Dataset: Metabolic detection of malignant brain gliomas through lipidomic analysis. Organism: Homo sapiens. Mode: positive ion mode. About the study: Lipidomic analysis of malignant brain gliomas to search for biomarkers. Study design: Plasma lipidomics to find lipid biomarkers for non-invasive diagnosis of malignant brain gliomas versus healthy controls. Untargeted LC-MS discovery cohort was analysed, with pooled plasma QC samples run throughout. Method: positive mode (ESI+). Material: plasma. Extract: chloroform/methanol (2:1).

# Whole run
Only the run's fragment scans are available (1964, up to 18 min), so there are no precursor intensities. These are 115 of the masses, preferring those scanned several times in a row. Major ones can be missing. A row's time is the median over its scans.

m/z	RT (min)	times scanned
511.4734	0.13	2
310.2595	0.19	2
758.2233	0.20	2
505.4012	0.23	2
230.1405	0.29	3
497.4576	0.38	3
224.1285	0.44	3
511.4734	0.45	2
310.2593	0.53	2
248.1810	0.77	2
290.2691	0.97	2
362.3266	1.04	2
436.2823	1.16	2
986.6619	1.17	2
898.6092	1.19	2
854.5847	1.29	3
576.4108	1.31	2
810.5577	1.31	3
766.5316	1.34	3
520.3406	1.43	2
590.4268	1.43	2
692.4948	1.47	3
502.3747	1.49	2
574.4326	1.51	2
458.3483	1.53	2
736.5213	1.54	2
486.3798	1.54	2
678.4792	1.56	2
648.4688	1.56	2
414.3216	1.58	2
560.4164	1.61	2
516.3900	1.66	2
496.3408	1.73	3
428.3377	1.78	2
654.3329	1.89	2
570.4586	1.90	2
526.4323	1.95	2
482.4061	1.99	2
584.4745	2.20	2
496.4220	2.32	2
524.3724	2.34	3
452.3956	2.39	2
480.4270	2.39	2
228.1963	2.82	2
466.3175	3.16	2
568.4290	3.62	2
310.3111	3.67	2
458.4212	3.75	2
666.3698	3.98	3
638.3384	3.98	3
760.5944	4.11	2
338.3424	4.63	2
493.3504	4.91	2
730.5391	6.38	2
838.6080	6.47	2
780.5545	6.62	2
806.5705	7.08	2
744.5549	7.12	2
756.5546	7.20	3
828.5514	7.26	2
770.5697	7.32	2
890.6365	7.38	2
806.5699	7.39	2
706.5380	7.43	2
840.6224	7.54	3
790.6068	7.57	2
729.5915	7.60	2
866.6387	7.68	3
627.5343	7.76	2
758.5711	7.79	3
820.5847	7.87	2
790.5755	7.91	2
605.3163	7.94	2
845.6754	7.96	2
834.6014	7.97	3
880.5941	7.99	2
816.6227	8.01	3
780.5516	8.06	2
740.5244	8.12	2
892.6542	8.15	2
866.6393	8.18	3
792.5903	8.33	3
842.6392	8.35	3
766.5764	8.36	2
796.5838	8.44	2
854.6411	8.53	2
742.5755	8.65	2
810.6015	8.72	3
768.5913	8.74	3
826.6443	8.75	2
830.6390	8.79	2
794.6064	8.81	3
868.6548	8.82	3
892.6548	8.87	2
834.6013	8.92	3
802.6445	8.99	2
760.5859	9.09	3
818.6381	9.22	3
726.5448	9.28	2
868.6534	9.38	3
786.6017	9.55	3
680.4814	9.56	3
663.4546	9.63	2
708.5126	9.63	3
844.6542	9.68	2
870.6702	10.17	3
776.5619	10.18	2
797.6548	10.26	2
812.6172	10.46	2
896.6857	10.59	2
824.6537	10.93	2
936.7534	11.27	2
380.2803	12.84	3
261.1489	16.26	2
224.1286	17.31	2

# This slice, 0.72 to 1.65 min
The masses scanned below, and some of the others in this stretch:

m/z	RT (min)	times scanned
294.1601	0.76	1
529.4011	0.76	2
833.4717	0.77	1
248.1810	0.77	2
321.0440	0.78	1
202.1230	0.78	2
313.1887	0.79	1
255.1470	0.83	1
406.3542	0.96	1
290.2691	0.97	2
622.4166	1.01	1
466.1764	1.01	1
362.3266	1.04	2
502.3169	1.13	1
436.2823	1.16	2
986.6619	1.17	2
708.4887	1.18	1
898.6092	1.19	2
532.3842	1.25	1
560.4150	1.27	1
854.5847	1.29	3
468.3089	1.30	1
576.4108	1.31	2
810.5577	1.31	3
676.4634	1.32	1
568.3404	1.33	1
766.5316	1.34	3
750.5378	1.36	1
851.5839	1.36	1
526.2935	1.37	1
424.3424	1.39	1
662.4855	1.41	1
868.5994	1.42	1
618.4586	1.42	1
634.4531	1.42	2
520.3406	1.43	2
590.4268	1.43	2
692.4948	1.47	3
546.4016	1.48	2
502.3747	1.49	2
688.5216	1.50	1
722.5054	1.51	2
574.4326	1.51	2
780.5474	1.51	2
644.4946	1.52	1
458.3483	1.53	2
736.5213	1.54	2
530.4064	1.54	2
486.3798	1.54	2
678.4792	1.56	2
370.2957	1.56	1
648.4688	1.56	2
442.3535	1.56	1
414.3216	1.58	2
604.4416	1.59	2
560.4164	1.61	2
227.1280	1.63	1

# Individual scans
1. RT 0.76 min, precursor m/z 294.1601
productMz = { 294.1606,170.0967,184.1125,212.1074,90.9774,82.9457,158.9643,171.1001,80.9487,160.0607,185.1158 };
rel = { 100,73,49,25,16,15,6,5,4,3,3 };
Likely ondansetron, Cc1nccn1CC1CCc2c(c3ccccc3n2C)C1=O (C18H19N3O, [M+H]+). Likely class: Indoles and derivatives. This scan alone may not settle the call.
Chance of each structure for C18H19N3O [M+H]+: ondansetron, Cc1nccn1CC1CCc2c(c3ccccc3n2C)C1=O 72% | something else 28%
Peak assignments: 170.0967 C12H12N+ | 184.1125 C13H14N+ | 212.1074 C14H14NO+ loss of C4H6N2 | 294.1606 C18H20N3O+ (precursor)

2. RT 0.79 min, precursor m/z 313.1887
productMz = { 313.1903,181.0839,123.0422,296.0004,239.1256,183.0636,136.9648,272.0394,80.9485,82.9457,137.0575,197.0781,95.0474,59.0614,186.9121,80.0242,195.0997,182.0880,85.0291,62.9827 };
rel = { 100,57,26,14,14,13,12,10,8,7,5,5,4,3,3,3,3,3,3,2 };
Ion formula probably C17H26N2NaO2+. This ion alone may not settle the call.

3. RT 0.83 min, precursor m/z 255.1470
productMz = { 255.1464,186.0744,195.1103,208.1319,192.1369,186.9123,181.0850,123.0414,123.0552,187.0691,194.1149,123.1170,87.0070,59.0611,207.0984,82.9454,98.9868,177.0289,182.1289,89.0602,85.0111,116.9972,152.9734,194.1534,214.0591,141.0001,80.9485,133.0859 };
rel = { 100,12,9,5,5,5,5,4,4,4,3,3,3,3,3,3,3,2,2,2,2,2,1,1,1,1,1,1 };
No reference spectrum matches. No formula scored well. Fragments with one fitting formula: 123.1170 C9H15+, 89.0602 C4H9O2+, 59.0611 C2H7N2+. Often a marker: 89.0602 (polyethylene glycol unit); isomers are possible.

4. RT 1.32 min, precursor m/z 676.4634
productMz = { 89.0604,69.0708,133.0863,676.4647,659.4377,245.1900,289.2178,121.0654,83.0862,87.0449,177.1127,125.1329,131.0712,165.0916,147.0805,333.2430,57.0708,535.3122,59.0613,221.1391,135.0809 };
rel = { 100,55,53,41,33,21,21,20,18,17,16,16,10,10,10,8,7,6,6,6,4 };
Likely formula C35H62O11 ([M+NH4]+, ion C35H66NO11+). Likely class: Phenol ethers.
Peak assignments: 57.0708 C4H9+ | 69.0708 C5H9+ | 83.0862 C6H11+ | 87.0449 C4H7O2+ | 89.0604 C4H9O2+ | 121.0654 C8H9O+ | 125.1329 C9H17+ | 131.0712 C6H11O3+ | 133.0863 C6H13O3+ | 135.0809 C9H11O+ | 147.0805 C10H11O+ | 165.0916 C10H13O2+ | 177.1127 C8H17O4+ | 221.1391 C10H21O5+ | 289.2178 C19H29O2+ | 333.2430 C21H33O3+ | 535.3122 C26H47O11+ | 659.4377 C35H63O11+ loss of NH3 | 676.4647 C35H66NO11+ (precursor)

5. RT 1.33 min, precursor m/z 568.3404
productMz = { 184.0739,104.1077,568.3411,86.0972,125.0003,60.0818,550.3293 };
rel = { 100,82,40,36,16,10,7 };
[M+H]+ of LPC 22:6, C30H50NO7P (rule-based lipid annotation).
Peak assignments: 60.0818 C3H10N+ | 86.0972 C5H12N+ | 104.1077 C5H14NO+ | 125.0003 C2H6O4P+ | 184.0739 C5H15NO4P+ | 568.3411 C30H51NO7P+ (precursor)

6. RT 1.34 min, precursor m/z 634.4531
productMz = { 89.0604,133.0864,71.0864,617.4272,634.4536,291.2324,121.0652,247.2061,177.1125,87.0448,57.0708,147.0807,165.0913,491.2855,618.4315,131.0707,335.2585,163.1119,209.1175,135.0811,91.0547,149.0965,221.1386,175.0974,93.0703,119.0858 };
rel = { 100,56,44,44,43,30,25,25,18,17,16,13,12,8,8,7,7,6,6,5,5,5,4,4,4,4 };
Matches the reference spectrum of Nonoxynol-9. Formula C33H60O10, ion [M+NH4]+, structure c1(OCCOCCOCCOCCOCCOCCOCCOCCOCCO)ccc(CCCCCCCCC)cc1.
Peak assignments: 57.0708 C4H9+ | 71.0864 C5H11+ | 87.0448 C4H7O2+ | 89.0604 C4H9O2+ | 91.0547 C7H7+ benzyl/tropylium | 93.0703 C7H9+ | 119.0858 C9H11+ | 121.0652 C8H9O+ | 131.0707 C6H11O3+ | 133.0864 C6H13O3+ | 135.0811 C9H11O+ | 147.0807 C10H11O+ | 149.0965 C10H13O+ | 163.1119 C11H15O+ | 165.0913 C10H13O2+ | 175.0974 C8H15O4+ | 177.1125 C8H17O4+ | 209.1175 C12H17O3+ | 221.1386 C10H21O5+ | 247.2061 C17H27O+ | 291.2324 C19H31O2+ | 617.4272 C33H61O10+ loss of NH3 | 634.4536 C33H64NO10+ (precursor)

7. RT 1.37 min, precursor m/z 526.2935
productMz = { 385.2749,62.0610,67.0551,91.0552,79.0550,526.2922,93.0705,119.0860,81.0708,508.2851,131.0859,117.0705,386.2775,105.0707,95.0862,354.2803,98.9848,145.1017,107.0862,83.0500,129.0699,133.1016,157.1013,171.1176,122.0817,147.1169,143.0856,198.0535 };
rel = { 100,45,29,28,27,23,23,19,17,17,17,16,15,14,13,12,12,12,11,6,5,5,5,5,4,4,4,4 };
Fragments are those of a lysophosphatidylethanolamine. Mass fits LPE 22:6, C27H44NO7P, as [M+H]+. The chain is known only by its carbons and double bonds.
Peak assignments: 62.0610 C2H8NO+ | 67.0551 C5H7+ | 79.0550 C6H7+ | 81.0708 C6H9+ | 83.0500 C5H7O+ | 91.0552 C7H7+ | 93.0705 C7H9+ | 95.0862 C7H11+ | 98.9848 H4O4P+ | 105.0707 C8H9+ | 107.0862 C8H11+ | 117.0705 C9H9+ | 119.0860 C9H11+ | 122.0817 C4H12NO3+ | 129.0699 C10H9+ | 131.0859 C10H11+ | 133.1016 C10H13+ | 143.0856 C11H11+ | 145.1017 C11H13+ | 147.1169 C11H15+ | 157.1013 C12H13+ | 171.1176 C13H15+ | 198.0535 C5H13NO5P+ | 354.2803 C24H36NO+ | 385.2749 C25H37O3+ | 508.2851 C27H43NO6P+ loss of H2O | 526.2922 C27H45NO7P+ (precursor)

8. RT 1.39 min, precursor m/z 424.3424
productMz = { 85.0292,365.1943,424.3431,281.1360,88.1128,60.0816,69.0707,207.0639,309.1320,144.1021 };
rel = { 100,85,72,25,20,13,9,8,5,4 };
The ion is C25H46NO4+.
Peak assignments: 60.0816 C3H10N+ | 69.0707 C5H9+ | 85.0292 C4H5O2+ | 88.1128 C5H14N+ | 144.1021 C7H14NO2+ | 424.3431 C25H46NO4+ (precursor)

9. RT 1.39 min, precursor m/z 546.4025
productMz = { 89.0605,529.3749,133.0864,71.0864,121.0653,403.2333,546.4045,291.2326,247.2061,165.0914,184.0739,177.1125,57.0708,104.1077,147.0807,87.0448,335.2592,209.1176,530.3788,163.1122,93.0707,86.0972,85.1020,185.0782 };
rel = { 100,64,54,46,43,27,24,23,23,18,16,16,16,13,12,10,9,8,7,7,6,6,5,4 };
The ion is C29H56NO8+. Likely class: Benzene and substituted derivatives.
Peak assignments: 57.0708 C4H9+ | 71.0864 C5H11+ | 85.1020 C6H13+ | 87.0448 C4H7O2+ | 93.0707 C7H9+ | 121.0653 C8H9O+ | 147.0807 C10H11O+ | 163.1122 C11H15O+ | 165.0914 C10H13O2+ | 209.1176 C12H17O3+ | 247.2061 C17H27O+ | 291.2326 C19H31O2+ | 529.3749 C29H53O8+ loss of NH3 | 546.4045 C29H56NO8+ (precursor)

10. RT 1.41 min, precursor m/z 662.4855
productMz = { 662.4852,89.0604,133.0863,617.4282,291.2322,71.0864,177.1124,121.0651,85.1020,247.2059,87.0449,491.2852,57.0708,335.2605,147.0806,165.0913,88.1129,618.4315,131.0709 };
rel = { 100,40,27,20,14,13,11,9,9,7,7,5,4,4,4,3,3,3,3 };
Likely formula C35H64O10 ([M+NH4]+, ion C35H68NO10+).
Chance of each structure for C35H64O10 [M+NH4]+: CCCCCCCCCc1ccc(OCCOCCOCCOCCOCCOCCOCCOCCOCCOCC)cc1 14% | CCCCCCCCCCCc1ccc(OCCOCCOCCOCCOCCOCCOCCOCCOCCO)cc1 (in silico) 5% | something else 81%
Peak assignments: 57.0708 C4H9+ | 71.0864 C5H11+ | 85.1020 C6H13+ | 87.0449 C4H7O2+ | 121.0651 C8H9O+ | 131.0709 C6H11O3+ | 147.0806 C10H11O+ | 165.0913 C10H13O2+ | 335.2605 C21H35O3+ | 617.4282 C33H61O10+ loss of C2H7N | 662.4852 C35H68NO10+ (precursor)

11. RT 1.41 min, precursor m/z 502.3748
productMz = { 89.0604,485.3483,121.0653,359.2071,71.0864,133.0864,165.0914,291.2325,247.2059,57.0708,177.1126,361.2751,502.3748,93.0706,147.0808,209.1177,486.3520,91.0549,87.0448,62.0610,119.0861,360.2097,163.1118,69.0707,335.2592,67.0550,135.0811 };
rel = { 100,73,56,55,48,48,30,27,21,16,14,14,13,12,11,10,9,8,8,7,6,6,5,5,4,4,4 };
The ion is C27H52NO7+.
Peak assignments: 57.0708 C4H9+ | 67.0550 C5H7+ | 69.0707 C5H9+ | 71.0864 C5H11+ | 87.0448 C4H7O2+ | 91.0549 C7H7+ | 93.0706 C7H9+ | 119.0861 C9H11+ | 121.0653 C8H9O+ | 135.0811 C9H11O+ | 147.0808 C10H11O+ | 163.1118 C11H15O+ | 165.0914 C10H13O2+ | 209.1177 C12H17O3+ | 359.2071 C18H31O7+ | 485.3483 C27H49O7+ loss of NH3 | 502.3748 C27H52NO7+ (precursor)

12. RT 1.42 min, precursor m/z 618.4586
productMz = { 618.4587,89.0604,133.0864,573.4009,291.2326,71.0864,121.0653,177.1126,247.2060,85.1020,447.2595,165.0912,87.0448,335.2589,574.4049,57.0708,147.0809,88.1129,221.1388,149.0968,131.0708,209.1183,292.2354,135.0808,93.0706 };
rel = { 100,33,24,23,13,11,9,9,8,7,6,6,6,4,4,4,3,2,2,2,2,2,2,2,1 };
Likely formula C33H60O9 ([M+NH4]+, ion C33H64NO9+).
Peak assignments: 57.0708 C4H9+ | 71.0864 C5H11+ | 85.1020 C6H13+ | 87.0448 C4H7O2+ | 93.0706 C7H9+ | 121.0653 C8H9O+ | 131.0708 C6H11O3+ | 135.0808 C9H11O+ | 147.0809 C10H11O+ | 149.0968 C10H13O+ | 165.0912 C10H13O2+ | 209.1183 C12H17O3+ | 247.2060 C17H27O+ | 291.2326 C19H31O2+ | 335.2589 C21H35O3+ | 573.4009 C31H57O9+ loss of C2H7N | 618.4587 C33H64NO9+ (precursor)

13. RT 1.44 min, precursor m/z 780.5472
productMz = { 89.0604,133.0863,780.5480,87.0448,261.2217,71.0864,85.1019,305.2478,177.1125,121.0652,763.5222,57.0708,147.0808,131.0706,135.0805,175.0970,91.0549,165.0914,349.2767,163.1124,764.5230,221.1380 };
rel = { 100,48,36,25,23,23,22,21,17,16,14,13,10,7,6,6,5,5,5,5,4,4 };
Likely formula C40H74O13 ([M+NH4]+, ion C40H78NO13+).
Chance of each structure for C40H74O13 [M+NH4]+: CCCCCCCCCCc1ccc(OCCOCCOCCOCCOCCOCCOCCOCCOCCOCCOCCOCCO)cc1 (in silico) 13% | something else 87%
Peak assignments: 57.0708 C4H9+ | 71.0864 C5H11+ | 85.1019 C6H13+ | 87.0448 C4H7O2+ | 89.0604 C4H9O2+ | 91.0549 C7H7+ | 121.0652 C8H9O+ | 131.0706 C6H11O3+ | 133.0863 C6H13O3+ | 135.0805 C9H11O+ | 147.0808 C10H11O+ | 163.1124 C11H15O+ | 165.0914 C10H13O2+ | 175.0970 C8H15O4+ | 177.1125 C8H17O4+ | 349.2767 C22H37O3+ | 763.5222 C40H75O13+ loss of NH3 | 780.5480 C40H78NO13+ (precursor)

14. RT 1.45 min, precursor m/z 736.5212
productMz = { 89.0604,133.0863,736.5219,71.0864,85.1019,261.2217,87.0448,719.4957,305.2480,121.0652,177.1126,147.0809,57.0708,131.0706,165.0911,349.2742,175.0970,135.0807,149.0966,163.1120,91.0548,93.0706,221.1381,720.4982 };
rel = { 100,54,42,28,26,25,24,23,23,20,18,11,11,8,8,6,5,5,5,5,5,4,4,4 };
Likely formula C38H70O12 ([M+NH4]+, ion C38H74NO12+).
Chance of each structure for C38H70O12 [M+NH4]+: CCCCCCCCCCc1ccc(OCCOCCOCCOCCOCCOCCOCCOCCOCCOCCOCCO)cc1 (in silico) 12% | something else 88%
Peak assignments: 57.0708 C4H9+ | 71.0864 C5H11+ | 85.1019 C6H13+ | 87.0448 C4H7O2+ | 89.0604 C4H9O2+ | 91.0548 C7H7+ | 93.0706 C7H9+ | 121.0652 C8H9O+ | 131.0706 C6H11O3+ | 133.0863 C6H13O3+ | 135.0807 C9H11O+ | 147.0809 C10H11O+ | 149.0966 C10H13O+ | 163.1120 C11H15O+ | 165.0911 C10H13O2+ | 175.0970 C8H15O4+ | 177.1126 C8H17O4+ | 305.2480 C20H33O2+ | 719.4957 C38H71O12+ loss of NH3 | 736.5219 C38H74NO12+ (precursor)

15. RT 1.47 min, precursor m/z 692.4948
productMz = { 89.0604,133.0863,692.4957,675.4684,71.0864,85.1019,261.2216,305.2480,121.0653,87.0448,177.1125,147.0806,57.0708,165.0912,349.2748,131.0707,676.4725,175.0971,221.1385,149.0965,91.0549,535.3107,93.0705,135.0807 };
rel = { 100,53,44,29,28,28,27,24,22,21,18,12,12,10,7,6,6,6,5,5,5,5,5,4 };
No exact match. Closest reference: Nonoxynol-9, CCCCCCCCCc1ccc(OCCOCCOCCOCCOCCOCCOCCOCCOCCO)cc1 ([M+NH4]+ 634.4525), shifted by +58.0419 (+C3H6O). Likely C36H66O11, observed as [M+NH4]+. The formula is firmer than the structure.
Peak assignments: 57.0708 C4H9+ | 71.0864 C5H11+ | 85.1019 C6H13+ | 87.0448 C4H7O2+ | 89.0604 C4H9O2+ | 91.0549 C7H7+ | 93.0705 C7H9+ | 121.0653 C8H9O+ | 131.0707 C6H11O3+ | 133.0863 C6H13O3+ | 135.0807 C9H11O+ | 147.0806 C10H11O+ | 149.0965 C10H13O+ | 165.0912 C10H13O2+ | 175.0971 C8H15O4+ | 177.1125 C8H17O4+ | 349.2748 C22H37O3+ | 692.4957 C36H70NO11+ (precursor)

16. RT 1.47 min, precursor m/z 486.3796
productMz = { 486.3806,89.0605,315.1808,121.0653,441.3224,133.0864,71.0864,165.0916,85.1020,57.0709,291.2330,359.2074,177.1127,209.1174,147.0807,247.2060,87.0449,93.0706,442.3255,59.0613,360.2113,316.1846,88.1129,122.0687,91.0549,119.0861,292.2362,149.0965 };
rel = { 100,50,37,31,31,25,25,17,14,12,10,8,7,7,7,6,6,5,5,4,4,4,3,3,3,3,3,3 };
Likely formula C27H48O6 ([M+NH4]+, ion C27H52NO6+).
Peak assignments: 57.0709 C4H9+ | 71.0864 C5H11+ | 85.1020 C6H13+ | 87.0449 C4H7O2+ | 91.0549 C7H7+ | 93.0706 C7H9+ | 119.0861 C9H11+ | 121.0653 C8H9O+ | 147.0807 C10H11O+ | 149.0965 C10H13O+ | 165.0916 C10H13O2+ | 209.1174 C12H17O3+ | 247.2060 C17H27O+ | 315.1808 C16H27O6+ | 441.3224 C25H45O6+ loss of C2H7N | 486.3806 C27H52NO6+ (precursor)

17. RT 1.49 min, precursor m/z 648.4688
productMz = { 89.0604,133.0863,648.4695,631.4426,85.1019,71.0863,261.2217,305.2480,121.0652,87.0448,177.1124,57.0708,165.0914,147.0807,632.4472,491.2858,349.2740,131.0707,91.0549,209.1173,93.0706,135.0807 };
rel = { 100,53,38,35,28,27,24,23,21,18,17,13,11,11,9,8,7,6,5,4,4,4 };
Level 3: related to the [M+NH4]+ ion of Nonoxynol-9, CCCCCCCCCc1ccc(OCCOCCOCCOCCOCCOCCOCCOCCOCCO)cc1, with +CH2 (+14.0157 Da). Formula C34H62O10, [M+NH4]+. Suggests one more CH2 (methylated form or homolog). The scaffold is a hypothesis.
Peak assignments: 57.0708 C4H9+ | 71.0863 C5H11+ | 85.1019 C6H13+ | 87.0448 C4H7O2+ | 91.0549 C7H7+ | 93.0706 C7H9+ | 121.0652 C8H9O+ | 131.0707 C6H11O3+ | 135.0807 C9H11O+ | 147.0807 C10H11O+ | 165.0914 C10H13O2+ | 305.2480 C20H33O2+ | 648.4695 C34H66NO10+ (precursor)

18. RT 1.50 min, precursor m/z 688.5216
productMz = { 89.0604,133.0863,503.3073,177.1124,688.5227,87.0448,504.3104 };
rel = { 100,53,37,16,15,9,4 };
Likely formula C34H70O12 ([M+NH4]+, ion C34H74NO12+). Likely class: Organooxygen compounds.
Chance of each structure for C34H70O12 [M+NH4]+: CCCCCCCCCCCCOCCOCCOCCOCCOCCOCCOCCOCCOCCOCCOCCO 36% | CCCCCCCCCCC(C)OCCOCCOCCOCCOCCOCCOCCOCCOCCOCCOCCO (in silico) 4% | something else 60%
Peak assignments: 87.0448 C4H7O2+ | 89.0604 C4H9O2+ | 133.0863 C6H13O3+ | 177.1124 C8H17O4+ | 503.3073 C22H47O12+ | 688.5227 C34H74NO12+ (precursor)

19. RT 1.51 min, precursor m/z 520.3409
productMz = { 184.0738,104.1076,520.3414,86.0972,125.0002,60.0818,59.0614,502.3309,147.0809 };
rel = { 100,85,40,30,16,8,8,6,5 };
Lipid: LPC 18:2 (C26H50NO7P, [M+H]+).
Peak assignments: 60.0818 C3H10N+ | 86.0972 C5H12N+ | 104.1076 C5H14NO+ | 125.0002 C2H6O4P+ | 147.0809 C10H11O+ | 184.0738 C5H15NO4P+ | 502.3309 C26H49NO6P+ loss of H2O | 520.3414 C26H51NO7P+ (precursor)

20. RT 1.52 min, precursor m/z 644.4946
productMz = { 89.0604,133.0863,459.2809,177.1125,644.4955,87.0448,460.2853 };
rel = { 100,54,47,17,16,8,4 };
Likely formula C32H66O11 ([M+NH4]+, ion C32H70NO11+). Likely class: Organooxygen compounds.
Chance of each structure for C32H66O11 [M+NH4]+: CCCCCCCCCCCCOCCOCCOCCOCCOCCOCCOCCOCCOCCOCCO 37% | CC(C)CC(C)CC(CC(C)C)OCCOCCOCCOCCOCCOCCOCCOCCOCCOCCO 6% | CCCCCCCCCCC(C)OCCOCCOCCOCCOCCOCCOCCOCCOCCOCCO (in silico) 4% | something else 53%
Peak assignments: 87.0448 C4H7O2+ | 89.0604 C4H9O2+ | 133.0863 C6H13O3+ | 177.1125 C8H17O4+ | 459.2809 C20H43O11+ | 644.4955 C32H70NO11+ (precursor)

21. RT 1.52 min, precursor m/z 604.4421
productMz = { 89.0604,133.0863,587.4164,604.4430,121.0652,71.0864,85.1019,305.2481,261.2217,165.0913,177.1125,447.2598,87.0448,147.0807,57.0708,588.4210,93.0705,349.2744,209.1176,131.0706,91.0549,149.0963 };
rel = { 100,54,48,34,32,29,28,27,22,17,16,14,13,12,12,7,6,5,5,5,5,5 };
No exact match. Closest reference: Nonoxynol-9, CCCCCCCCCc1ccc(OCCOCCOCCOCCOCCOCCOCCOCCOCCO)cc1 ([M+NH4]+ 634.4525), shifted by -30.0106 (-CH2O). That gives C32H58O9 ([M+NH4]+). The link is tentative.
Peak assignments: 57.0708 C4H9+ | 71.0864 C5H11+ | 85.1019 C6H13+ | 87.0448 C4H7O2+ | 91.0549 C7H7+ | 93.0705 C7H9+ | 121.0652 C8H9O+ | 131.0706 C6H11O3+ | 147.0807 C10H11O+ | 149.0963 C10H13O+ | 165.0913 C10H13O2+ | 209.1176 C12H17O3+ | 261.2217 C18H29O+ | 305.2481 C20H33O2+ | 587.4164 C32H59O9+ loss of NH3 | 604.4430 C32H62NO9+ (precursor)

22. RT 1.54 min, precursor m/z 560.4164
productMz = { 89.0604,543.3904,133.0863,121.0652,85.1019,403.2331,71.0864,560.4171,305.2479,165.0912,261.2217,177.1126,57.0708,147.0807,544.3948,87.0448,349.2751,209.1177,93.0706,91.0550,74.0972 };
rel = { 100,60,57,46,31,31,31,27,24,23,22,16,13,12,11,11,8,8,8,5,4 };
Likely formula C30H54O8 ([M+NH4]+, ion C30H58NO8+).
Peak assignments: 57.0708 C4H9+ | 71.0864 C5H11+ | 85.1019 C6H13+ | 87.0448 C4H7O2+ | 91.0550 C7H7+ | 93.0706 C7H9+ | 121.0652 C8H9O+ | 147.0807 C10H11O+ | 165.0912 C10H13O2+ | 209.1177 C12H17O3+ | 543.3904 C30H55O8+ loss of NH3 | 560.4171 C30H58NO8+ (precursor)

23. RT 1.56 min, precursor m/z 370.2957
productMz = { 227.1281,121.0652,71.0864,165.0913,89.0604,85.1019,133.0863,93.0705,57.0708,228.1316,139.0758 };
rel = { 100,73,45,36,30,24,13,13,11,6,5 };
Likely formula C21H36O4 ([M+NH4]+, ion C21H40NO4+).
Chance of each structure for C21H36O4 [M+NH4]+: CCCCCCC(C)(C)c1ccc(OCCOCCOCCO)cc1 29% | something else 71%
Peak assignments: 57.0708 C4H9+ | 71.0864 C5H11+ | 85.1019 C6H13+ | 93.0705 C7H9+ | 121.0652 C8H9O+ | 139.0758 C8H11O2+ | 165.0913 C10H13O2+ | 227.1281 C12H19O4+

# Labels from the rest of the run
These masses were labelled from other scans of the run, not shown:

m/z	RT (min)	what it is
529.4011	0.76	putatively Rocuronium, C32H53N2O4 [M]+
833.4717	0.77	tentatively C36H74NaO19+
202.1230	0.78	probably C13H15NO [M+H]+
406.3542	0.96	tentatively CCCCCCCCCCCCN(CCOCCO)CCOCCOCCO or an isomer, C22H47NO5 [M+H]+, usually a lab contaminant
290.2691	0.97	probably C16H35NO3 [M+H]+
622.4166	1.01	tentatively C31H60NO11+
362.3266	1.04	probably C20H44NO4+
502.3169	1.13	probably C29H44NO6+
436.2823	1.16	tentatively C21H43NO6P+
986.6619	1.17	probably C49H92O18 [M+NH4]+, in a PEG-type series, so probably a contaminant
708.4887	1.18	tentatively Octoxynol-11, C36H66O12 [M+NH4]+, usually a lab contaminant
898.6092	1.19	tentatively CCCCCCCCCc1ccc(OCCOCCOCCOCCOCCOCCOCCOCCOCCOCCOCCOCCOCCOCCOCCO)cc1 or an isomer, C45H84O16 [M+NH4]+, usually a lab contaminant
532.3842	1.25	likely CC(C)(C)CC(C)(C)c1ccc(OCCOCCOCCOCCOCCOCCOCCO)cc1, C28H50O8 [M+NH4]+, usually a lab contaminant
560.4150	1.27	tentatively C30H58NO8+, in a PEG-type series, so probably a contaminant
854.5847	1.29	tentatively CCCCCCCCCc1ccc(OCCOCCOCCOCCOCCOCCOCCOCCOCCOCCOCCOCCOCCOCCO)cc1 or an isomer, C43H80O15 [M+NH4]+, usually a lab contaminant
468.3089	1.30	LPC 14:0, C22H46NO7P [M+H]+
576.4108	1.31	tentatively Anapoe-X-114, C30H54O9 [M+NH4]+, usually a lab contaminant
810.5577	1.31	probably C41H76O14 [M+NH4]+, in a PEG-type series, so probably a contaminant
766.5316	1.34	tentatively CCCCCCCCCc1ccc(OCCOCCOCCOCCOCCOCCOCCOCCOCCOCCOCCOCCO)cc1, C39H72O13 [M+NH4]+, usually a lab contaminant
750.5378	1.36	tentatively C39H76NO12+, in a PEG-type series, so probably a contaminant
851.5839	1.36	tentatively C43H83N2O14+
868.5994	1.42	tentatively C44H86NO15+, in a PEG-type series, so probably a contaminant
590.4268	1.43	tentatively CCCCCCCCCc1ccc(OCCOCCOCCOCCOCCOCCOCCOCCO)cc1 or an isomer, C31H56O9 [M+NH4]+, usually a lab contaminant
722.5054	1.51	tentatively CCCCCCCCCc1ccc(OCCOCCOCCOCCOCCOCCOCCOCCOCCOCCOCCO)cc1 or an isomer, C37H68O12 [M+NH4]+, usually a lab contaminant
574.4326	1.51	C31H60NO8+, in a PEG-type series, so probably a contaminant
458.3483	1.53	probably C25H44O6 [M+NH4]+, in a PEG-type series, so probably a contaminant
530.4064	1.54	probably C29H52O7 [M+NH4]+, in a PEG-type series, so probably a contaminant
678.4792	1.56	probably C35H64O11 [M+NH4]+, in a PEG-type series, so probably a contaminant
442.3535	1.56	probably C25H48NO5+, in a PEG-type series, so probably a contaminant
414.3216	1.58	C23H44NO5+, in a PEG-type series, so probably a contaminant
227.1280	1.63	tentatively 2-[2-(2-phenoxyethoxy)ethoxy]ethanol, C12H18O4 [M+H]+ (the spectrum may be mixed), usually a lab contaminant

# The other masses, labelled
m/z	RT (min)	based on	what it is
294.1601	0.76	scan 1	likely ondansetron, C18H19N3O [M+H]+
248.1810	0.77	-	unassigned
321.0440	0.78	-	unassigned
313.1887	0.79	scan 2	tentatively C17H26N2NaO2+
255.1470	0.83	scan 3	unassigned
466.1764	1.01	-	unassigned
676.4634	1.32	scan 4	probably C35H62O11 [M+NH4]+
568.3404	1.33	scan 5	LPC 22:6, C30H50NO7P [M+H]+
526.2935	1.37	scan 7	LPE 22:6, C27H44NO7P [M+H]+
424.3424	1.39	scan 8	C25H46NO4+
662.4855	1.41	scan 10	probably C35H64O10 [M+NH4]+, in a PEG-type series, so probably a contaminant
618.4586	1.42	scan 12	probably C33H60O9 [M+NH4]+, in a PEG-type series, so probably a contaminant
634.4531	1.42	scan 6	putatively Nonoxynol-9, C33H60O10 [M+NH4]+, usually a lab contaminant
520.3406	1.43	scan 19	LPC 18:2, C26H50NO7P [M+H]+
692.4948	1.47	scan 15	probably C36H66O11 [M+NH4]+, in a PEG-type series, so probably a contaminant
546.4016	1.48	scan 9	C29H56NO8+, in a PEG-type series, so probably a contaminant
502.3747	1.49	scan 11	C27H52NO7+, in a PEG-type series, so probably a contaminant
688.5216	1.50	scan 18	probably C34H70O12 [M+NH4]+, in a PEG-type series, so probably a contaminant
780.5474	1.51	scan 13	probably C40H74O13 [M+NH4]+, in a PEG-type series, so probably a contaminant
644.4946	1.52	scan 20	probably C32H66O11 [M+NH4]+, in a PEG-type series, so probably a contaminant
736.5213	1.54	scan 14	probably C38H70O12 [M+NH4]+, in a PEG-type series, so probably a contaminant
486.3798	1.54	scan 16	probably C27H48O6 [M+NH4]+, in a PEG-type series, so probably a contaminant
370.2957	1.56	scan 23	probably C21H36O4 [M+NH4]+, in a PEG-type series, so probably a contaminant
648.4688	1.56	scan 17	probably C34H62O10 [M+NH4]+, in a PEG-type series, so probably a contaminant
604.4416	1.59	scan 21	probably C32H58O9 [M+NH4]+, in a PEG-type series, so probably a contaminant
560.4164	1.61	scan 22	probably C30H54O8 [M+NH4]+, in a PEG-type series, so probably a contaminant